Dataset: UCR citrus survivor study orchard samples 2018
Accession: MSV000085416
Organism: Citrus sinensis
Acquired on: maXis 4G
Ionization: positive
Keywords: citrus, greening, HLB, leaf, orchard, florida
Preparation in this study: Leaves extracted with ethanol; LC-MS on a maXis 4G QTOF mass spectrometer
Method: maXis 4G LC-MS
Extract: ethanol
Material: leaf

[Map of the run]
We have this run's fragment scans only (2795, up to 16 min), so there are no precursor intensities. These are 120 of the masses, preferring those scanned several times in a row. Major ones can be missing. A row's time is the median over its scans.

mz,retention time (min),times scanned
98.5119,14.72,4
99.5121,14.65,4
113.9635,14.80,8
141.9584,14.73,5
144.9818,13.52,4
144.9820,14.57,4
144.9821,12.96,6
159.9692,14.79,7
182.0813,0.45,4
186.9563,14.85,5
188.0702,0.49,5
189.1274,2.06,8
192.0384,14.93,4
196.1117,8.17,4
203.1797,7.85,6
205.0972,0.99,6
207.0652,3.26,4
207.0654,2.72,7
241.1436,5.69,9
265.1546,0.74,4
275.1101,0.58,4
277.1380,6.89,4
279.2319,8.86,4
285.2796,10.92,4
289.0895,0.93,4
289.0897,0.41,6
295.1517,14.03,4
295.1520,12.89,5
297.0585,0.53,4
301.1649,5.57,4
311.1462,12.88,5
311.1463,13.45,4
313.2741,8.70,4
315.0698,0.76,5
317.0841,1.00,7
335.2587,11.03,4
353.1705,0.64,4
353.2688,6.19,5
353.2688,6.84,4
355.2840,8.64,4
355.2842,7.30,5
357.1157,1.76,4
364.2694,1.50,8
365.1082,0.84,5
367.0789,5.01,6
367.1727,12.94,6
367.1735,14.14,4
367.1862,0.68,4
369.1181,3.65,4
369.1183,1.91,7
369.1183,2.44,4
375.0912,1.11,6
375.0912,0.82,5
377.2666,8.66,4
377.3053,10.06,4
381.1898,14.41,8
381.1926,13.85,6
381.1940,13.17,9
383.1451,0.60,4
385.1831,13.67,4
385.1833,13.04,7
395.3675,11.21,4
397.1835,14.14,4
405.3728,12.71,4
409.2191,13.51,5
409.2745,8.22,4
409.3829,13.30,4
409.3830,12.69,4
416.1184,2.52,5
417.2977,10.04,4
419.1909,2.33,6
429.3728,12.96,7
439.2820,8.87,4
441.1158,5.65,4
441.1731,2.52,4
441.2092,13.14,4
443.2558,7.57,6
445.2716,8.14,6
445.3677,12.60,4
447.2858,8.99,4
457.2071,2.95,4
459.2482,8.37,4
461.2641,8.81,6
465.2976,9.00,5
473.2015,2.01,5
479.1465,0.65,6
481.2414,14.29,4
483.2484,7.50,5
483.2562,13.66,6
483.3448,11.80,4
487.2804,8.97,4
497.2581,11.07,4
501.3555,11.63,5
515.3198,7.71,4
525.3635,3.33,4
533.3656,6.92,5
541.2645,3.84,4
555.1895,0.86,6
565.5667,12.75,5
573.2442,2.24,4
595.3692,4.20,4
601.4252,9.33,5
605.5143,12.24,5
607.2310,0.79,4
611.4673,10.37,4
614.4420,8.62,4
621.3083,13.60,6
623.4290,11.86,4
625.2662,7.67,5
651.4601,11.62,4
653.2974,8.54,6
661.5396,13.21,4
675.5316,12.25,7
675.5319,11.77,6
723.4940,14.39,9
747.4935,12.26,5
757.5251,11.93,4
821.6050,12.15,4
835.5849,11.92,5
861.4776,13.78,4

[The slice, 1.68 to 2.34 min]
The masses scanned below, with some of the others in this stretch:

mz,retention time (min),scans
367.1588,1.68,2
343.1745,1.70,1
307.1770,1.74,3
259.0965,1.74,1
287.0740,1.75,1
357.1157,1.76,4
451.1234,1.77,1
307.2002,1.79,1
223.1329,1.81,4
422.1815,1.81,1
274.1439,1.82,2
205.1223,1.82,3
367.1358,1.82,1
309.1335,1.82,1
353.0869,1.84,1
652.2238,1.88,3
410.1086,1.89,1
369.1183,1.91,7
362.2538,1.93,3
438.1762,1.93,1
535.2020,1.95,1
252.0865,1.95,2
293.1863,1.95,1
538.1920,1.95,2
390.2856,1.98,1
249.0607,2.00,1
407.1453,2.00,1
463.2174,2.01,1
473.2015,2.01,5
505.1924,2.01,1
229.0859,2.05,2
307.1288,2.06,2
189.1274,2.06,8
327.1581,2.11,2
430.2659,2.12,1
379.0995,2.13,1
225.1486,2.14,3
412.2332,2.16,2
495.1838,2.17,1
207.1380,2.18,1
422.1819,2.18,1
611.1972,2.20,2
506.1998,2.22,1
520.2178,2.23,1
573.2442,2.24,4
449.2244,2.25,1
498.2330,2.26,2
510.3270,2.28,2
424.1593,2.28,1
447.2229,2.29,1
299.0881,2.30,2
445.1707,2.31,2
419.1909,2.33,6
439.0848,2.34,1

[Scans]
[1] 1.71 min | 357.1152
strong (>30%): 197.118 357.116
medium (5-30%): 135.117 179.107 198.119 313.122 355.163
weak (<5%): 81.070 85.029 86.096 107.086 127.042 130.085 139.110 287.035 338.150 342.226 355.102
Best ion formula, uncertain: C14H22NaO9+. A better scan would help confirm this.

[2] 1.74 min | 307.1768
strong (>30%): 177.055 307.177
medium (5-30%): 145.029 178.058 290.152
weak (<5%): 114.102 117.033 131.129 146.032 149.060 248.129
C15H22N4O3, seen as [M+H]+. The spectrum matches Feruloyl agmatine, COc1cc(C=CC(=O)NCCCCN=C(N)N)ccc1O (MSI level 2).
Assigned peaks: 307.177 precursor | 177.055 C10H9O3+ feruloyl acylium | 149.060 C9H9O2+ | 145.029 C9H5O2+ | 131.129 C5H15N4+ | 117.033 C8H5O+ | 114.102 C5H12N3+

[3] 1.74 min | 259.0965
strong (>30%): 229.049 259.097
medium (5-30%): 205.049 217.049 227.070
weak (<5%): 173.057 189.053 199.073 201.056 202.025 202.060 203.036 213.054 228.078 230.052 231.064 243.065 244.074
Ion C15H15O4+, likely [M+H]+ of C15H14O4; structure open. Confidence 0.90. Likely class: Coumarins and derivatives.
Ranked candidates for C15H14O4 [M+H]+: Xanthoxyletin, COc1c2c(cc3oc(=O)ccc13)OC(C)(C)C=C2, p=24% | 5-Methoxyseselin, COc1cc2c(c3oc(=O)ccc13)C=CC(C)(C)O2, p=7% | not listed, p=69%
Assigned peaks: 259.097 precursor | 243.065 C14H11O4+ (loss of CH4) | 231.064 C13H11O4+ (loss of C2H4) | 229.049 C13H9O4+ (loss of C2H6) | 227.070 C14H11O3+ (loss of CH4O) | 217.049 C12H9O4+ (loss of C3H6) | 213.054 C13H9O3+ (loss of C2H6O) | 205.049 C11H9O4+ (loss of C4H6) | 189.053 C11H9O3+ (loss of C4H6O)

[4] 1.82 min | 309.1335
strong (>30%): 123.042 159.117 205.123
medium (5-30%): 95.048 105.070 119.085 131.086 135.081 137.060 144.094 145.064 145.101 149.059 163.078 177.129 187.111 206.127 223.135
The ion is C16H21O6+. Confidence 0.97.
Assigned peaks: 205.123 C13H17O2+ | 187.111 C13H15O+ | 159.117 C12H15+ | 149.059 C9H9O2+ | 145.101 C11H13+ | 145.064 C10H9O+ | 144.094 C11H12+• | 137.060 C8H9O2+ | 131.086 C10H11+ | 119.085 C9H11+ | 105.070 C8H9+ | 95.048 C6H7O+

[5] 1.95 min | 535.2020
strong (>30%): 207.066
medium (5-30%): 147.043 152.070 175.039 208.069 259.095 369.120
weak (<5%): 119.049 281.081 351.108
Ion C23H35O14+, likely [M+H]+ of C23H34O14; structure open. Confidence 0.98.
Ranked candidates for C23H34O14 [M+H]+: COc1cc(C=CC(=O)OCC2OC(OCC(O)C(O)C(O)C(C)O)C(O)C(O)C2O)cc(OC)c1O (in silico), p=20% | not listed, p=80%
Assigned peaks: 281.081 C17H13O4+ | 259.095 C15H15O4+ | 207.066 C11H11O4+ | 175.039 C10H7O3+ | 119.049 C8H7O+

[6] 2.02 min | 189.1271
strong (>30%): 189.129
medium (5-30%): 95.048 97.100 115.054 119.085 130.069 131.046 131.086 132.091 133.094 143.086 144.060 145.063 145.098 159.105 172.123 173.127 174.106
Neutral losses: C2H6O to 143.086. Low-mass fragments fit 143.086 C11H11+, 131.086 C10H11+, 119.085 C9H11+, 115.054 C9H7+.

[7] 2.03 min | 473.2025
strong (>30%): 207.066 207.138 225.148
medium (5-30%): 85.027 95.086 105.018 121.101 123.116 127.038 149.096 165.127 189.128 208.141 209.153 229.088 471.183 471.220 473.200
Ion C22H33O11+, likely [M+H]+ of C22H32O11; structure open. Confidence 0.91.
Assigned peaks: 473.200 precursor | 225.148 C13H21O3+ | 209.153 C13H21O2+ | 207.138 C13H19O2+ | 207.066 C11H11O4+ | 189.128 C13H17O+ | 165.127 C11H17O+ | 149.096 C10H13O+ | 123.116 C9H15+ | 121.101 C9H13+ | 105.018 C3H5O4+ | 95.086 C7H11+

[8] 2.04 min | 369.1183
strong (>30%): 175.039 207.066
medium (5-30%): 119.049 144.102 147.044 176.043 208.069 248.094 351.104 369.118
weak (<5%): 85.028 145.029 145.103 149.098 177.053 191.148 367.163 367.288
The ion is C17H21O9+. Confidence 1.00. Likely class: Cinnamic acids and derivatives.
Assigned peaks: 369.118 precursor | 207.066 C11H11O4+ | 177.053 C10H9O3+ | 175.039 C10H7O3+ | 147.044 C9H7O2+ | 119.049 C8H7O+ | 85.028 C4H5O2+

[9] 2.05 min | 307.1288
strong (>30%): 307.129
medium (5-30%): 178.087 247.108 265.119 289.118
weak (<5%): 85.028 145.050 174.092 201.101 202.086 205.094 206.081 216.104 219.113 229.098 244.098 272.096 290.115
The ion is C15H19N2O5+. Confidence 0.98.
Assigned peaks: 307.129 precursor | 289.118 C15H17N2O4+ (loss of H2O) | 229.098 C13H13N2O2+ (loss of C2H6O3) | 219.113 C12H15N2O2+ (loss of C3H4O3) | 206.081 C11H12NO3+ | 202.086 C12H12NO2+ | 178.087 C10H12NO2+ | 85.028 C4H5O2+

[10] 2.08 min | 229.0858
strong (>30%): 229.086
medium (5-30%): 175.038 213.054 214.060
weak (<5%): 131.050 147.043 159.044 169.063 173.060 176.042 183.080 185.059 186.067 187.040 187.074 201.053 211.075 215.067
The ion is C14H13O3+. Possibly formed in the source. Confidence 1.00.
Assigned peaks: 229.086 precursor | 213.054 C13H9O3+ (loss of CH4) | 211.075 C14H11O2+ (loss of H2O) | 201.053 C12H9O3+ (loss of C2H4) | 186.067 C12H10O2+• | 185.059 C12H9O2+ (loss of C2H4O) | 183.080 C13H11O+ (loss of CH2O2) | 175.038 C10H7O3+ (loss of C4H6) | 173.060 C11H9O2+ (loss of C3H4O) | 159.044 C10H7O2+ (loss of C4H6O) | 147.043 C9H7O2+ (loss of C5H6O)

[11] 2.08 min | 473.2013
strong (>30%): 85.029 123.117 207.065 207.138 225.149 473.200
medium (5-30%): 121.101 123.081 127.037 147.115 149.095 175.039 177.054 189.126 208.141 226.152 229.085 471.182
Ion C22H33O11+, likely [M+H]+ of C22H32O11; structure open. Confidence 0.91.
Assigned peaks: 473.200 precursor | 229.085 C14H13O3+ | 225.149 C13H21O3+ | 207.138 C13H19O2+ | 207.065 C11H11O4+ | 189.126 C13H17O+ | 177.054 C10H9O3+ | 175.039 C10H7O3+ | 123.117 C9H15+ | 123.081 C8H11O+ | 121.101 C9H13+ | 85.029 C4H5O2+

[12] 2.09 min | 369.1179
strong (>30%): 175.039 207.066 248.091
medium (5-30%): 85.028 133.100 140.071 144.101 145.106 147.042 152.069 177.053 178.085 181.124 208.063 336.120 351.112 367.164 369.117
Ion C17H21O9+, likely [M+H]+ of C17H20O9; structure open.

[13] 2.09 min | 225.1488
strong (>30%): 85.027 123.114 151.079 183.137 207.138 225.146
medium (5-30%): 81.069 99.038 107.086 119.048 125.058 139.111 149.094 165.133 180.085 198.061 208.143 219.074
Neutral losses: H2O to 207.138, C2H2O to 183.137.

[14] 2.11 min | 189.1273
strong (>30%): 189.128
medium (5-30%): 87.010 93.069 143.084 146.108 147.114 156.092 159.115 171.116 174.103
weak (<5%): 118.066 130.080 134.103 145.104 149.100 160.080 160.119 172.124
Best ion formula, uncertain: C13H17O+.

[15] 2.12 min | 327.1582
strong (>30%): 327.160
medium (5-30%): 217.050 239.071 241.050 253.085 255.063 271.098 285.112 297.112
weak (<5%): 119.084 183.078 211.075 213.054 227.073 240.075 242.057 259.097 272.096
Ion C20H23O4+, likely [M+H]+ of C20H22O4; structure open. Confidence 0.97.
Ranked candidates for C20H22O4 [M+H]+: Dentatin, C=CC(C)(C)c1c2c(c(OC)c3ccc(=O)oc13)C=CC(C)(C)O2, p=29% | C=CC(C)(C)c1c(OC)c2c(c3ccc(=O)oc13)OC(C)(C)C=C2, p=17% | not listed, p=54%
Assigned peaks: 327.160 precursor | 297.112 C18H17O4+ (loss of C2H6) | 285.112 C17H17O4+ (loss of C3H6) | 253.085 C16H13O3+ (loss of C4H10O) | 242.057 C14H10O4+• | 241.050 C14H9O4+ (loss of C6H14) | 239.071 C15H11O3+ (loss of C5H12O) | 213.054 C13H9O3+ | 211.075 C14H11O2+

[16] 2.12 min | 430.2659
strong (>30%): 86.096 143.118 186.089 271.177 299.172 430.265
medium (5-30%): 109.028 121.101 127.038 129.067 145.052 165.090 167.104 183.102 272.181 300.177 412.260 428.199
Ion C19H36N5O6+, likely [M+H]+ of C19H35N5O6; structure open. Confidence 0.96.
Assigned peaks: 430.265 precursor | 299.172 C15H25NO5+• | 183.102 C10H15O3+ | 165.090 C10H13O2+ | 145.052 C9H7NO+• | 143.118 C7H15N2O+ | 127.038 C6H7O3+ | 121.101 C9H13+ | 109.028 C6H5O2+ | 86.096 C5H12N+

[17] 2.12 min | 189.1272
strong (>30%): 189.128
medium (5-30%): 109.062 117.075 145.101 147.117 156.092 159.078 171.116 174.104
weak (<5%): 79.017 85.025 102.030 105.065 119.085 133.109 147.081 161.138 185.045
Best ion formula, uncertain: C13H17O+. Confidence 0.87.
Ranked candidates for C13H16O [M+H]+: 2-methyl-3-prop-2-enyl-1,6,7,7a-tetrahydroinden-5-one, C=CCC1=C(C)CC2CCC(=O)C=C12, p=9% | 3-methyl-7-oxatricyclo[6.5.0.02,6]trideca-1(8),10,12-triene, CC1CCC2OC3=C(C=CC=CC3)C12, p=7% | 8-ethylidene-7-methylbicyclo[4.3.1]deca-2,4-dien-10-one, CC=C1CC2C=CC=CC(C2=O)C1C, p=4% | not listed, p=80%
Assigned peaks: 189.128 precursor | 174.104 C12H14O+• | 171.116 C13H15+ (loss of H2O) | 156.092 C12H12+• | 147.117 C11H15+ (loss of C2H2O) | 147.081 C10H11O+ (loss of C3H6) | 145.101 C11H13+ (loss of C2H4O) | 119.085 C9H11+ (loss of C4H6O) | 79.017 C5H3O+

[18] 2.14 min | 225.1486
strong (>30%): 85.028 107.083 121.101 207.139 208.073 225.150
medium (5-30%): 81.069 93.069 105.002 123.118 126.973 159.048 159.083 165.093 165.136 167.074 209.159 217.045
Ion C13H21O3+, likely [M+H]+ of C13H20O3; structure open.

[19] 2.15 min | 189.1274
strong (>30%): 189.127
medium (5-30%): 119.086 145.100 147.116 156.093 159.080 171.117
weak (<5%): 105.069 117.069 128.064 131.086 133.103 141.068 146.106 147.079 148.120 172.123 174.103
Appears at about the same time as scan 18, and together they fit one molecule, C13H20O3, as [M+H]+ there and [M+H-2H2O]+ here. That would make the ion C13H17O+.
Assigned peaks: 189.127 precursor | 171.117 C13H15+ (loss of H2O) | 159.080 C11H11O+ (loss of C2H6) | 156.093 C12H12+• | 147.116 C11H15+ (loss of C2H2O) | 147.079 C10H11O+ (loss of C3H6) | 145.100 C11H13+ (loss of C2H4O) | 131.086 C10H11+ (loss of C3H6O) | 119.086 C9H11+ (loss of C4H6O) | 117.069 C9H9+ (loss of C4H8O) | 105.069 C8H9+ (loss of C5H8O)

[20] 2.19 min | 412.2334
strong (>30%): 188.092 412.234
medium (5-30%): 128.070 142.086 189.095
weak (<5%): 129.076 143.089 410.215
Best ion formula, uncertain: C21H34NO7+. A better scan would help confirm this. Confidence 0.80.
Ranked candidates for C21H33NO7 [M+H]+: C=C(CC(=O)OCCCCCCCC)C(=O)OC(C)C(=O)N1CCCC1C(=O)O, p=10% | C=C(CC(=O)OCCCCCCCC)C(=O)OC(C)C(=O)OC(=O)C1CCCN1, p=3% | not listed, p=87%
Assigned peaks: 412.234 precursor | 188.092 C8H14NO4+ | 142.086 C7H12NO2+ | 128.070 C6H10NO2+

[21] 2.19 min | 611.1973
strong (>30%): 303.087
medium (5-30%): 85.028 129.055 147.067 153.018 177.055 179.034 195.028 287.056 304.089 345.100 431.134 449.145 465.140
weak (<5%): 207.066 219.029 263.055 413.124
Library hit: Hesperidin; C28H34O15; [M+H]+; COc1ccc(C2CC(=O)c3c(O)cc(OC4OC(COC5OC(C)C(O)C(O)C5O)C(O)C(O)C4O)cc3O2)cc1O. The spectrum does not separate it from 7-[(2-O-alpha-L-Rhamnopyranosyl-beta-D-glucopyranosyl)oxy]-4',5-dihydroxy-3'-methoxyflavanone (COc1cc(C2CC(=O)c3c(O)cc(OC4OC(CO)C(O)C(O)C4OC4OC(C)C(O)C(O)C4O)cc3O2)ccc1O).
Assigned peaks: 431.134 C22H23O9+ | 263.055 C13H11O6+ | 219.029 C11H7O5+ | 195.028 C9H7O5+ | 179.034 C9H7O4+ | 177.055 C10H9O3+ | 153.018 C7H5O4+ | 129.055 C6H9O3+ | 85.028 C4H5O2+

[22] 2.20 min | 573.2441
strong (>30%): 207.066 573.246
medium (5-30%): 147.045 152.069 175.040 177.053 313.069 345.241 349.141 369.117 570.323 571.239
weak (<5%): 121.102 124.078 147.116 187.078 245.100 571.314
Best ion formula, uncertain: C29H37N2O10+. A better scan would help confirm this. Confidence 0.73.
Assigned peaks: 573.246 precursor | 369.117 C17H21O9+ | 345.241 C22H33O3+ | 207.066 C11H11O4+ | 147.116 C11H15+ | 147.045 C9H7O2+ | 121.102 C9H13+

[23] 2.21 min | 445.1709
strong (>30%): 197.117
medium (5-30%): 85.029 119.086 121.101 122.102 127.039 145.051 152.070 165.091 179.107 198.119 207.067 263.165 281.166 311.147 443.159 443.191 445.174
Best ion formula, uncertain: C20H29O11+. Confidence 0.83.
Assigned peaks: 445.174 precursor | 197.117 C11H17O3+ | 179.107 C11H15O2+ | 165.091 C10H13O2+ | 127.039 C6H7O3+ | 121.101 C9H13+

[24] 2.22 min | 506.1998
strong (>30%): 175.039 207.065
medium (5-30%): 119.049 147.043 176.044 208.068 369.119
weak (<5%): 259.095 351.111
Ion C25H32NO10+, likely [M+H]+ of C25H31NO10; structure open. Confidence 0.96.
Ranked candidates for C25H31NO10 [M+H]+: COc1cc(C=CC(=O)OCC2OC(Oc3ccc(CCN)cc3)C(O)C(O)C2O)cc(OC)c1O (in silico), p=19% | not listed, p=81%
Assigned peaks: 369.119 C20H19NO6+• | 207.065 C11H11O4+ | 175.039 C10H7O3+ | 119.049 C8H7O+

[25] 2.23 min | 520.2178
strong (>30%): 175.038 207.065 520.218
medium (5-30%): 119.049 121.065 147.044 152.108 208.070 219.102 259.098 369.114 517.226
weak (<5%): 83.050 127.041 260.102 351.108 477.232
The ion is C26H34NO10+. Confidence 0.99. Likely class: Cinnamic acids and derivatives.
Assigned peaks: 520.218 precursor | 219.102 C13H15O3+ | 207.065 C11H11O4+ | 175.038 C10H7O3+ | 147.044 C9H7O2+ | 121.065 C8H9O+ | 119.049 C8H7O+

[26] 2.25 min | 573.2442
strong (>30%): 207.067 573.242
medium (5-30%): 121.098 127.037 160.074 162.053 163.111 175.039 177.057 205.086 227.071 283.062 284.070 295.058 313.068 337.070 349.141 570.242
Best ion formula, uncertain: C29H37N2O10+. A better scan would help confirm this. Confidence 0.73.
Assigned peaks: 573.242 precursor | 337.070 C19H13O6+ | 284.070 C19H10NO2+ | 207.067 C14H9NO+• | 205.086 C12H13O3+ | 177.057 C13H7N+• | 175.039 C10H7O3+ | 163.111 C11H15O+ | 121.098 C4H13N2O2+

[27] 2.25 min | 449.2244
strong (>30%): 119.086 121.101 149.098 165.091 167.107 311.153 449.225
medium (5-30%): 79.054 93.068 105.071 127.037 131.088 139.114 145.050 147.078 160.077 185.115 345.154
Low-mass fragments fit 121.101 C9H13+, 79.054 C6H7+.

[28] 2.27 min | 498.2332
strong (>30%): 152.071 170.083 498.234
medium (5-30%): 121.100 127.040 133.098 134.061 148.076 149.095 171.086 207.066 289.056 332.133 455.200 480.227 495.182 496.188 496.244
Best ion formula, uncertain: C24H36NO10+. A better scan would help confirm this.

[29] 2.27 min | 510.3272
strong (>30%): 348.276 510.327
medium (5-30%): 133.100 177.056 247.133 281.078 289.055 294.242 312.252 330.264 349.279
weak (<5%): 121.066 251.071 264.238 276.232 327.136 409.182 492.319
Best ion formula, uncertain: C24H48NO10+.

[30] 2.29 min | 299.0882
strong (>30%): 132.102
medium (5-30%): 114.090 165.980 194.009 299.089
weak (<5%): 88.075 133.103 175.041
Best ion formula, uncertain: C15H16NaO5+. A better scan would help confirm this. Some main peaks are unassigned, so the spectrum may be mixed.

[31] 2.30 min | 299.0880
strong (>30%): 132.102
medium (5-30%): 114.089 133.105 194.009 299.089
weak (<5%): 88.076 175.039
Ion C13H19N2O2S2+, likely [M+H]+ of C13H18N2O2S2; structure open. Confidence 0.99.
Ranked candidates for C13H18N2O2S2 [M+H]+: OCCN(CCO)CCSc1nc2ccccc2s1 (in silico), p=21% | not listed, p=79%
Assigned peaks: 299.089 precursor | 194.009 C9H8NS2+ | 132.102 C6H14NO2+

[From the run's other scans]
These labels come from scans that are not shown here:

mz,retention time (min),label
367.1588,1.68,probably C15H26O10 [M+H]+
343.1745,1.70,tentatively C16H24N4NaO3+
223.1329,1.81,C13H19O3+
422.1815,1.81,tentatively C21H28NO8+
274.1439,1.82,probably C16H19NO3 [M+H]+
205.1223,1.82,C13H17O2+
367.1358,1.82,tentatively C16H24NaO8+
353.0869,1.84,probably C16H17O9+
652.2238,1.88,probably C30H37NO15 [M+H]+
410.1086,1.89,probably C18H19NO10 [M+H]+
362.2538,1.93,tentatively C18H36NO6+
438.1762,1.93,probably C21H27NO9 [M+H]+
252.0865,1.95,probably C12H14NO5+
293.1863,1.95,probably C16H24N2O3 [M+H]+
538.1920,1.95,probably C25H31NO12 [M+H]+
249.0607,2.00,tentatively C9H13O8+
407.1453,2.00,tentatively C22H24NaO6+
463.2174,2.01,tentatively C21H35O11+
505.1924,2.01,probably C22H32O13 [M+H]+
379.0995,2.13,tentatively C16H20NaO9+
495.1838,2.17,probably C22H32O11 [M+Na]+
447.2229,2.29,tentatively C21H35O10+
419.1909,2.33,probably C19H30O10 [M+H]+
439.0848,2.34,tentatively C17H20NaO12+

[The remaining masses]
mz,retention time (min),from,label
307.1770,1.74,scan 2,"putatively Feruloyl agmatine, C15H22N4O3 [M+H]+"
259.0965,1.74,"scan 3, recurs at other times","probably C15H14O4 [M+H]+ (perhaps background, or a peak's tail)"
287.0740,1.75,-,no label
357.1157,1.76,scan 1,tentatively C14H22NaO9+
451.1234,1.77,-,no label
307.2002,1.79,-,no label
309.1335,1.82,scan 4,C16H21O6+
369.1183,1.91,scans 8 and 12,probably C17H20O9 [M+H]+
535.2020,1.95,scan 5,probably C23H34O14 [M+H]+
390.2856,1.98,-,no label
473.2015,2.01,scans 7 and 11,probably C22H32O11 [M+H]+
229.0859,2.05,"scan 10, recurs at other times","C14H13O3+ (perhaps background, or a peak's tail)"
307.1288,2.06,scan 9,C15H19N2O5+
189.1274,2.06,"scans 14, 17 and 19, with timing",probably [M+H-2H2O]+ of the molecule that gives 225.1486 (C13H20O3)
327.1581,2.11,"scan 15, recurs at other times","probably C20H22O4 [M+H]+ (perhaps background, or a peak's tail)"
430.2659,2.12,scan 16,probably C19H35N5O6 [M+H]+
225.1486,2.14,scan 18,probably C13H20O3 [M+H]+
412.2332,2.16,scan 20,tentatively C21H34NO7+
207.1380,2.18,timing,probably [M+H-H2O]+ of the molecule that gives 225.1486 (C13H20O3)
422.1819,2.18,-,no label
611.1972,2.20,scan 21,"putatively Hesperidin or an isomer, C28H34O15 [M+H]+"
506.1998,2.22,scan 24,probably C25H31NO10 [M+H]+
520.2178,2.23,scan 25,C26H34NO10+
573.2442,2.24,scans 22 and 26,tentatively C29H37N2O10+
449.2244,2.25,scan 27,no label
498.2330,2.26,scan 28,tentatively C24H36NO10+
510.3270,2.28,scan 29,tentatively C24H48NO10+
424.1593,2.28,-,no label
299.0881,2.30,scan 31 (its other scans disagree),probably C13H18N2O2S2 [M+H]+
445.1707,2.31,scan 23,tentatively C20H29O11+

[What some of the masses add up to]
- At 2.14 min, 3 masses probably come from one molecule, C13H20O3: 225.1486 [M+H]+, 207.1380 [M+H-H2O]+ and 189.1274 [M+H-2H2O]+.